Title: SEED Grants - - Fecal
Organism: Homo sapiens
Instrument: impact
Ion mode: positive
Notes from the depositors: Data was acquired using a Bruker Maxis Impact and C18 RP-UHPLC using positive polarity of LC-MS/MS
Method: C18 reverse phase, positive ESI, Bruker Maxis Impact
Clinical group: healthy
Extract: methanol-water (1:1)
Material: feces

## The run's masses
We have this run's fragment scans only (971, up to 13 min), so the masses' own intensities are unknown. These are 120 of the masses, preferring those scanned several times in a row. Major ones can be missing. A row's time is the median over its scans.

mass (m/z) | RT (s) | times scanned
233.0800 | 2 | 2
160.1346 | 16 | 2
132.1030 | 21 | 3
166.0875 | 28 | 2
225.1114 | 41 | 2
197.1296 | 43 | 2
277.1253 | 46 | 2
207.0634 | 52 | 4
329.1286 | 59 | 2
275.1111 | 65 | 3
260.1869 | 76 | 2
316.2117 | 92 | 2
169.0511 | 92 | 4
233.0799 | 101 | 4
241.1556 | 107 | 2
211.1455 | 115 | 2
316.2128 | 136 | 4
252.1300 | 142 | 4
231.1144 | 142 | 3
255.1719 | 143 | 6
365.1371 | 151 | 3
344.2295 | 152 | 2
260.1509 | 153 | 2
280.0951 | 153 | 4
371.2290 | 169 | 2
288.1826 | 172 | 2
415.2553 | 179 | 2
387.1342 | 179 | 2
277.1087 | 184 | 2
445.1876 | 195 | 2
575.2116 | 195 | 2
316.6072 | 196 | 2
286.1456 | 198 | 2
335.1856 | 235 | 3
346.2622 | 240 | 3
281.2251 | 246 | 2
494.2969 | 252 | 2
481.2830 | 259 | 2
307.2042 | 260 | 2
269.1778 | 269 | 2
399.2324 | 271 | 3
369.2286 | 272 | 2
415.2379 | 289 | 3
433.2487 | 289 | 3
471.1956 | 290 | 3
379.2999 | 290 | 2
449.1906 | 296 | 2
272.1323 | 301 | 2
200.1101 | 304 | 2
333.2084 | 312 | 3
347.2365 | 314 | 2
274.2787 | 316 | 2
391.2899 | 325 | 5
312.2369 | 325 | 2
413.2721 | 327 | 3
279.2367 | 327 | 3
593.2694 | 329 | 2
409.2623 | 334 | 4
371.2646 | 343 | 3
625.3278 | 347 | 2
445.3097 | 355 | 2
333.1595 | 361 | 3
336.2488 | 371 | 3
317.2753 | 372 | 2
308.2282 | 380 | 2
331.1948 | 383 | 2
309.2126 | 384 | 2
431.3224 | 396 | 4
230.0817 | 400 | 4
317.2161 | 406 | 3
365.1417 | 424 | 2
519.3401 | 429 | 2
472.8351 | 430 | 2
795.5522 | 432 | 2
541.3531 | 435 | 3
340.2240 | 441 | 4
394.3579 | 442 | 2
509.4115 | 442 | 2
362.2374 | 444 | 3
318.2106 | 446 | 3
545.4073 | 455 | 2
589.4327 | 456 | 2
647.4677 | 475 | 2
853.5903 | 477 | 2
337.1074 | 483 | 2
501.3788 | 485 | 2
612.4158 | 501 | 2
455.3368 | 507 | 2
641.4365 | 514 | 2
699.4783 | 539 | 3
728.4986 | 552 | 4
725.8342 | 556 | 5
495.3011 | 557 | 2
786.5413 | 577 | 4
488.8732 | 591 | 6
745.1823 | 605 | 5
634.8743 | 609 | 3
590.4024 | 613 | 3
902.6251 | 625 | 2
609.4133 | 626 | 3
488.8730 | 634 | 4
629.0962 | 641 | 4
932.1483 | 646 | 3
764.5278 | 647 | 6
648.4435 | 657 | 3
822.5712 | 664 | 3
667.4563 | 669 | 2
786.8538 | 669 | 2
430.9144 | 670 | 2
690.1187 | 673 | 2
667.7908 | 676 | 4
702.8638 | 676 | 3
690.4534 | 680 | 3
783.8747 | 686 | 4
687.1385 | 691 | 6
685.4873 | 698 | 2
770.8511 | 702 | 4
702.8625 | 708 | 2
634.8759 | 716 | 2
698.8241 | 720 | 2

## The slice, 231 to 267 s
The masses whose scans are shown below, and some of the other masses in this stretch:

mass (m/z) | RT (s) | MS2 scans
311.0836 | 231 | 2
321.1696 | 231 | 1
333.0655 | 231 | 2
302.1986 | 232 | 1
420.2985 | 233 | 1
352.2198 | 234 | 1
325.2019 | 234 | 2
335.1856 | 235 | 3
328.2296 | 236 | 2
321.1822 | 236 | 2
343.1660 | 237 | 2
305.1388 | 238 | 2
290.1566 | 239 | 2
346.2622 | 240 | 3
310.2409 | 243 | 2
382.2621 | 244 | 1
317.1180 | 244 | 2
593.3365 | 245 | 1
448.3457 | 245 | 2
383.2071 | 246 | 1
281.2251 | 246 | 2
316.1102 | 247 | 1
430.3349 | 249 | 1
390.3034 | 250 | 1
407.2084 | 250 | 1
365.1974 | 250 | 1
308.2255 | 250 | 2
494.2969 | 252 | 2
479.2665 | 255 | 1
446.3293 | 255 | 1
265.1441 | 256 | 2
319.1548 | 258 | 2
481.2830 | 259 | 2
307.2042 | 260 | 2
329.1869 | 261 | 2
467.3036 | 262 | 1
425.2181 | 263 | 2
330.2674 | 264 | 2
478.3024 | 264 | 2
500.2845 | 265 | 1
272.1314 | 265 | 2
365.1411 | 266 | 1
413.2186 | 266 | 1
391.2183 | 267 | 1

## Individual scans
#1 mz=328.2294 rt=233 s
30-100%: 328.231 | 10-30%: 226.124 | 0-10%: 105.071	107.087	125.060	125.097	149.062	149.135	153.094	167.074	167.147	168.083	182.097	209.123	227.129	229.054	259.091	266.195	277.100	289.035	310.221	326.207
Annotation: Losses from the precursor: H2O to 310.221. Low-mass fragments fit 107.087 C8H11+.

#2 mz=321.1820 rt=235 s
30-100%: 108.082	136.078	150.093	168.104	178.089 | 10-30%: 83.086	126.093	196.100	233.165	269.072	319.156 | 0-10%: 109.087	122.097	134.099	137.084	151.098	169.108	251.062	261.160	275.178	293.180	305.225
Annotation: Ion C17H25N2O4+, likely [M+H]+ of C17H24N2O4; structure open. (p = 0.89).
Peak formulas, by exact mass: 83.086 C6H11+ | 108.082 C7H10N+ | 122.097 C8H12N+ | 126.093 C7H12NO+ | 134.099 C9H12N+ | 136.078 C8H10NO+ | 150.093 C9H12NO+ | 168.104 C9H14NO2+ | 178.089 C10H12NO2+ | 233.165 C14H21N2O+ (C3H4O3 lost) | 261.160 C15H21N2O2+ (C2H4O2 lost) | 275.178 C16H23N2O2+ (CH2O2 lost)

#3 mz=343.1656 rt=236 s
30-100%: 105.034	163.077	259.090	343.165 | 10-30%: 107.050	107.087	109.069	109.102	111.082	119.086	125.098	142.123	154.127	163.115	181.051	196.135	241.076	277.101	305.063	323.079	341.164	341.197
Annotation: Elutes with scan 2, and together they fit one molecule, C17H24N2O4, as [M+H]+ there and [M+Na]+ here. That would make the ion C17H24N2NaO4+.
Peak formulas, by exact mass: 105.034 C7H5O+ | 107.050 C7H7O+ | 107.087 C8H11+ | 109.102 C8H13+ | 111.082 C7H11O+ | 119.086 C9H11+ | 125.098 C8H13O+ | 142.123 C8H16NO+ | 163.077 C10H11O2+ | 181.051 C9H9O4+ | 196.135 C11H18NO2+ | 343.165 C17H24N2NaO4+ (precursor)

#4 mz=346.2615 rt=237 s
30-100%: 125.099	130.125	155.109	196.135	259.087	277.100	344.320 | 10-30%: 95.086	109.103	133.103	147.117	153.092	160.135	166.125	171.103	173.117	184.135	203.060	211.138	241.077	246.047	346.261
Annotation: Best ion formula, uncertain: C18H36NO5+. This scan alone may not settle the call. Much of the strong signal is not assigned to this ion.

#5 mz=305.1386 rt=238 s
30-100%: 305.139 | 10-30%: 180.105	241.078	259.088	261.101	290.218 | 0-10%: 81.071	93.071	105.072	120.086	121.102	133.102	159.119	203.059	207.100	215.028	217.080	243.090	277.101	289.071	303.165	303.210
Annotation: Low-mass fragments fit 121.102 C9H13+, 93.071 C7H9+, 81.071 C6H9+.

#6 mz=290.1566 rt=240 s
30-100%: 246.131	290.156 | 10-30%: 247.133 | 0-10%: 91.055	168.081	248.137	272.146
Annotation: Best ion formula, uncertain: C20H20NO+. (p = 0.88).
Peak formulas, by exact mass: 246.131 C18H16N+ (C2H4O lost) | 290.156 C20H20NO+ (precursor)

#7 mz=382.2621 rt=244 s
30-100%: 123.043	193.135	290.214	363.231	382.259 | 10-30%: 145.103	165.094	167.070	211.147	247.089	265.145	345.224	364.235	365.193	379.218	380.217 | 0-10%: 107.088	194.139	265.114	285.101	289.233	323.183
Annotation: Ion formula C21H36NO5+; adduct and structure open. This scan alone may not settle the call.

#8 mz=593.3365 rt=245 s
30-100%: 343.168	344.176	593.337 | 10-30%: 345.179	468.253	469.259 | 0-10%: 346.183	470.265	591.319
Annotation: Ion C33H45N4O6+, likely [M+H]+ of C33H44N4O6; structure open. (p = 0.88). Class: Tetrapyrroles and derivatives.
Peak formulas, by exact mass: 344.176 C22H22N3O+ | 469.259 C28H37O6+ | 593.337 C33H45N4O6+ (precursor)
Chance of each structure for C33H44N4O6 [M+H]+: 0.12 CCC1=C(C)C(=O)NC1CC1=NC(=Cc2[nH]c(CC3NC(=O)C(CC)C3C)c(C)c2CCC(=O)O)C(CCC(=O)O)=C1C (in silico) | 0.04 CCC=C(C)C(Cc1[nH]c(C=C2N=C(CC3NC(=O)C(C)=C3CC)C(C)=C2CCC(=O)O)c(CCC(=O)O)c1C)NC=O | 0.84 something else

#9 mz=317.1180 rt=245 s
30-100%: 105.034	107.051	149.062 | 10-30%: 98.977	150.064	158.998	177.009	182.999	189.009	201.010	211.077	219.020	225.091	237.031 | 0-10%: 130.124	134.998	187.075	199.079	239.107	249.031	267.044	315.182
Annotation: Ion C15H22ClO5+, likely [M+H]+ of C15H21ClO5; structure open. (p = 0.81).
Peak formulas, by exact mass: 105.034 C7H5O+ | 107.051 C7H7O+ | 134.998 C8H4Cl+ | 149.062 C9H9O2+ | 187.075 C12H11O2+ | 201.010 C12H6ClO+ | 219.020 C12H8ClO2+ | 225.091 C9H18ClO4+ (C6H4O lost) | 237.031 C12H10ClO3+
Chance of each structure for C15H21ClO5 [M+H]+: 0.13 2-[2-[2-(2-chloroethoxy)ethoxy]ethoxy]ethyl benzoate, O=C(OCCOCCOCCOCCCl)c1ccccc1 (in silico) | 0.87 something else

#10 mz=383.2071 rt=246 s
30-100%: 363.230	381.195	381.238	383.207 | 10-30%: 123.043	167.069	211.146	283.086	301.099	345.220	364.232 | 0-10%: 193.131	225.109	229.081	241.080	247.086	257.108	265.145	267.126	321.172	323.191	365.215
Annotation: Best ion formula, uncertain: C20H31O7+. This ion alone may not settle the call. Much of the strong signal is not assigned to this ion.

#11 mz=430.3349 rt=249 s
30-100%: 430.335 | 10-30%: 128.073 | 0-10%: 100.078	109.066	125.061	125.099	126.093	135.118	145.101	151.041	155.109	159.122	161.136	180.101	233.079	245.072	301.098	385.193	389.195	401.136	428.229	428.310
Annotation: Ion formula C27H44NO3+; adduct and structure open. This scan alone may not settle the call.

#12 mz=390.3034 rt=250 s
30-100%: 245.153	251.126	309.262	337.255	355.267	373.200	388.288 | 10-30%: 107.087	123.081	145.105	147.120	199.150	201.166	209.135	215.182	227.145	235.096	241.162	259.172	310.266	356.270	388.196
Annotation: Best ion formula, uncertain: C24H40NO3+. (p = 0.80). Class: Steroids and steroid derivatives.
Peak formulas, by exact mass: 107.087 C8H11+ | 123.081 C8H11O+ | 199.150 C15H19+ | 201.166 C15H21+ | 209.135 C16H17+ | 215.182 C16H23+ | 245.153 C16H21O2+ | 259.172 C17H23O2+ | 309.262 C23H33+ | 337.255 C24H33O+ (2 H2O + NH3 lost) | 355.267 C24H35O2+ (H2O + NH3 lost)

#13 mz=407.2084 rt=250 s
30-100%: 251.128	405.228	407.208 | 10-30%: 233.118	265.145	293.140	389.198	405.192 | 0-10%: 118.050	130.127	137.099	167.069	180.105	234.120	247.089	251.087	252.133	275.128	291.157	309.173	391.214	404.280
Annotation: Best ion formula, uncertain: C20H32NaO7+. This scan alone may not settle the call. (p = 0.71).
Peak formulas, by exact mass: 233.118 C14H17O3+ | 251.087 C11H16NaO5+ | 265.145 C15H21O4+ | 275.128 C14H20NaO4+ | 309.173 C17H25O5+ (C3H7NaO2 lost) | 389.198 C20H30NaO6+ (H2O lost) | 407.208 C20H32NaO7+ (precursor)

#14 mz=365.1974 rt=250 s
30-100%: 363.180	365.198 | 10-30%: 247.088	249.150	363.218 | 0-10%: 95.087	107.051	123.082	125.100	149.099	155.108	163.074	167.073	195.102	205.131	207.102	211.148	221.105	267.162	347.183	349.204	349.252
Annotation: Best ion formula, uncertain: C20H29O6+. This scan alone may not settle the call.

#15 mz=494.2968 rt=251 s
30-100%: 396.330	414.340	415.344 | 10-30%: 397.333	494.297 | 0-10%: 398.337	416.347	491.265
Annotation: Ion C27H44NO5S+, likely [M+H]+ of C27H43NO5S; structure open. (p = 0.81).
Peak formulas, by exact mass: 396.330 C27H42NO+ (H2O4S lost) | 414.340 C27H44NO2+ (SO3 lost) | 494.297 C27H44NO5S+ (precursor)

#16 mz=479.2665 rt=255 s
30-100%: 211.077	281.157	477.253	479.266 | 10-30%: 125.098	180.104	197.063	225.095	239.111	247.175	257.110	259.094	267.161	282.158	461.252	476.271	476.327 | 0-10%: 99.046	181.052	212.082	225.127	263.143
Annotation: Low-mass fragments fit 125.098 C8H13O+.

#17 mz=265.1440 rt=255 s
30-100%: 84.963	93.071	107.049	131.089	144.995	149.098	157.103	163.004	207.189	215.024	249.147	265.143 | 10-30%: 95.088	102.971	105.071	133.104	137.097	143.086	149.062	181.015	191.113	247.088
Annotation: Ion formula C15H21O4+; adduct and structure open. Much of the strong signal is not assigned to this ion.

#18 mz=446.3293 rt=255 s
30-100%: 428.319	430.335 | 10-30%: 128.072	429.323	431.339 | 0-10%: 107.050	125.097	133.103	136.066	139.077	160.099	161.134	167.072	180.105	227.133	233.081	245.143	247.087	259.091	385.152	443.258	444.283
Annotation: Ion formula C27H44NO4+; adduct and structure open.

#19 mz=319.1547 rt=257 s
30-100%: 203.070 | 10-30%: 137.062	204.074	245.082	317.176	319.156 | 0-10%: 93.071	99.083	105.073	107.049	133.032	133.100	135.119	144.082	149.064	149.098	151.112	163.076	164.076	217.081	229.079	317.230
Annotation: Best ion formula, uncertain: C18H23O5+. (p = 0.56).
Peak formulas, by exact mass: 93.071 C7H9+ | 107.049 C7H7O+ | 133.100 C10H13+ | 137.062 C8H9O2+ | 149.098 C10H13O+ | 151.112 C10H15O+ | 163.076 C10H11O2+ | 203.070 C12H11O3+ | 245.082 C14H13O4+ (C4H10O lost) | 319.156 C18H23O5+ (precursor)

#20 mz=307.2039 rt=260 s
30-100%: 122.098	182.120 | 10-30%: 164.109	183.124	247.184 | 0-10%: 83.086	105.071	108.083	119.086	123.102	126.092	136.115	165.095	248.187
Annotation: Best ion formula, uncertain: C17H27N2O3+. (p = 0.51).
Peak formulas, by exact mass: 83.086 C6H11+ | 122.098 C8H12N+ | 126.092 C7H12NO+ | 164.109 C10H14NO+ | 182.120 C10H16NO2+ | 247.184 C15H23N2O+ (C2H4O2 lost)

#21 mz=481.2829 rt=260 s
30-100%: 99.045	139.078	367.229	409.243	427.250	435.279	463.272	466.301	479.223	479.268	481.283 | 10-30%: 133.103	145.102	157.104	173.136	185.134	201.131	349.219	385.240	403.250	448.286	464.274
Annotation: Losses from the precursor: H2O to 463.272, CH2O2 to 435.279, 3 H2O to 427.250.

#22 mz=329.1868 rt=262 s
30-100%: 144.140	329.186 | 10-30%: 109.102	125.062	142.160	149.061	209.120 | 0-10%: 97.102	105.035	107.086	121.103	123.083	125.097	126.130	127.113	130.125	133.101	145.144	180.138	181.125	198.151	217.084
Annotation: Ranked ion formulas (unconfirmed): C19H25N2O3+, score 0.52. If right, neutral C19H24N2O3, [M+H]+. Assuming C19H25N2O3+: assigned ions: 217.084 C13H13O3+, 198.151 C11H20NO2+, 181.125 C11H17O2+, 180.138 C11H18NO+, 149.061 C9H9O2+, 144.140 C8H18NO+, 142.160 C9H20N+, 133.101 C10H13+, 130.125 C7H16NO+, 127.113 C8H15O+, 126.130 C8H16N+, 125.097 C8H13O+, 125.062 C7H9O2+, 121.103 C9H13+, 109.102 C8H13+, 107.086 C8H11+, 105.035 C7H5O+, 97.102 C7H13+.

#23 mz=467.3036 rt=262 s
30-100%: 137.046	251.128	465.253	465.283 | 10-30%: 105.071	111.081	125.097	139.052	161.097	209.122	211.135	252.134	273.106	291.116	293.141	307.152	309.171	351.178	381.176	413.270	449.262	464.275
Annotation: Losses from the precursor: 3 H2O to 413.270.

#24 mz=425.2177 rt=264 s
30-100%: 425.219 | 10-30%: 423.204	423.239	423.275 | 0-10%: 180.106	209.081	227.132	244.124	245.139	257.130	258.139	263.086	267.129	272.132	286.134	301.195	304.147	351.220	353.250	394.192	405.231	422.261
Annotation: Losses from the precursor: C2H2O3 to 351.220.

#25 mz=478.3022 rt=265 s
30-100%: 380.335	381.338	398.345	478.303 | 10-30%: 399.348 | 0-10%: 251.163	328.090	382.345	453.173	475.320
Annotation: Best ion formula, uncertain: C27H44NO4S+. (p = 0.63). Class: Steroids and steroid derivatives.
Peak formulas, by exact mass: 380.335 C27H42N+ (H2O4S lost) | 382.345 C27H44N+ (O4S lost) | 398.345 C27H44NO+ (SO3 lost) | 478.303 C27H44NO4S+ (precursor)

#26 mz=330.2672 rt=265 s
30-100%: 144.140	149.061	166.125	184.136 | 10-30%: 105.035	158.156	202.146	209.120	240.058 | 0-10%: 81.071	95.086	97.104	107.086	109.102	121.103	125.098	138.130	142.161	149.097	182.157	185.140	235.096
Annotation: Best ion formula, uncertain: C18H36NO4+. This scan alone may not settle the call. (p = 0.87).
Peak formulas, by exact mass: 81.071 C6H9+ | 95.086 C7H11+ | 105.035 C7H5O+ | 107.086 C8H11+ | 109.102 C8H13+ | 121.103 C9H13+ | 125.098 C8H13O+ | 138.130 C9H16N+ | 142.161 C9H20N+ | 144.140 C8H18NO+ | 149.061 C9H9O2+ | 149.097 C10H13O+ | 158.156 C9H20NO+ | 166.125 C10H16NO+ | 184.136 C10H18NO2+ | 202.146 C10H20NO3+

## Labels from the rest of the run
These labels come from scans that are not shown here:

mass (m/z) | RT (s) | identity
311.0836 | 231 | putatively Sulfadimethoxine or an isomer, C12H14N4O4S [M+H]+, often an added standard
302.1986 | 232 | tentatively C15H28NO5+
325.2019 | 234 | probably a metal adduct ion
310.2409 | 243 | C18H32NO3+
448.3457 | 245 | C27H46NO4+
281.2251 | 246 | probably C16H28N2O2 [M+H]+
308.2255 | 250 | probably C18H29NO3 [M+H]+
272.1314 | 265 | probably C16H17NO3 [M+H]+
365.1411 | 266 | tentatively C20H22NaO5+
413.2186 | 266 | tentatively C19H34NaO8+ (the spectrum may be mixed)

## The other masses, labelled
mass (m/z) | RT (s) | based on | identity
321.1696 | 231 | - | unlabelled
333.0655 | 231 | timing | probably [M+Na]+ of the molecule that gives 311.0836 (putatively Sulfadimethoxine or an isomer), often an added standard
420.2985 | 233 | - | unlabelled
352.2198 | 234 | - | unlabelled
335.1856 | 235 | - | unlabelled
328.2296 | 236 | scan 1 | unlabelled
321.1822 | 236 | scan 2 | probably C17H24N2O4 [M+H]+
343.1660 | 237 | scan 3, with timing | probably [M+Na]+ of the molecule that gives 321.1822 (C17H24N2O4)
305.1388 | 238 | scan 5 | unlabelled
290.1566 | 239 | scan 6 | tentatively C20H20NO+
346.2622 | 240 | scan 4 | tentatively C18H36NO5+ (the spectrum may be mixed)
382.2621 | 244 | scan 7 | probably C21H36NO5+
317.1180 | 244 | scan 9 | probably C15H21ClO5 [M+H]+
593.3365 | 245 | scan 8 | probably C33H44N4O6 [M+H]+
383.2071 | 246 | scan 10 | tentatively C20H31O7+ (the spectrum may be mixed)
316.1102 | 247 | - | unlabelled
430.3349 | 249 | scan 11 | probably C27H44NO3+
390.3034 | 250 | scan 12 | tentatively C24H40NO3+
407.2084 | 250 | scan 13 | tentatively C20H32NaO7+
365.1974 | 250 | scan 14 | tentatively C20H29O6+
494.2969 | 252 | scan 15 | probably C27H43NO5S [M+H]+
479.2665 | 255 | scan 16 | unlabelled
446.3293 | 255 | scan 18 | probably C27H44NO4+
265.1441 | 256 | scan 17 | probably C15H21O4+ (the spectrum may be mixed)
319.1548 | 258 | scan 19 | tentatively C18H23O5+
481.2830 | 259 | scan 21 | unlabelled
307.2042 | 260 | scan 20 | tentatively C17H27N2O3+
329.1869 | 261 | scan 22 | unlabelled
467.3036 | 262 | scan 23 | unlabelled
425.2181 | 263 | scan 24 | unlabelled
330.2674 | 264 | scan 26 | tentatively C18H36NO4+
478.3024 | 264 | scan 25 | tentatively C27H44NO4S+
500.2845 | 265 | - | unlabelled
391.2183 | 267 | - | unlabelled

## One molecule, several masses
- At 231 s, 2 masses probably come from one molecule, putatively Sulfadimethoxine or an isomer (C12H14N4O4S), often an added standard: 311.0836 [M+H]+ and 333.0655 [M+Na]+.
- At 236 s, 2 masses probably come from one molecule, C17H24N2O4: 321.1822 [M+H]+ and 343.1660 [M+Na]+.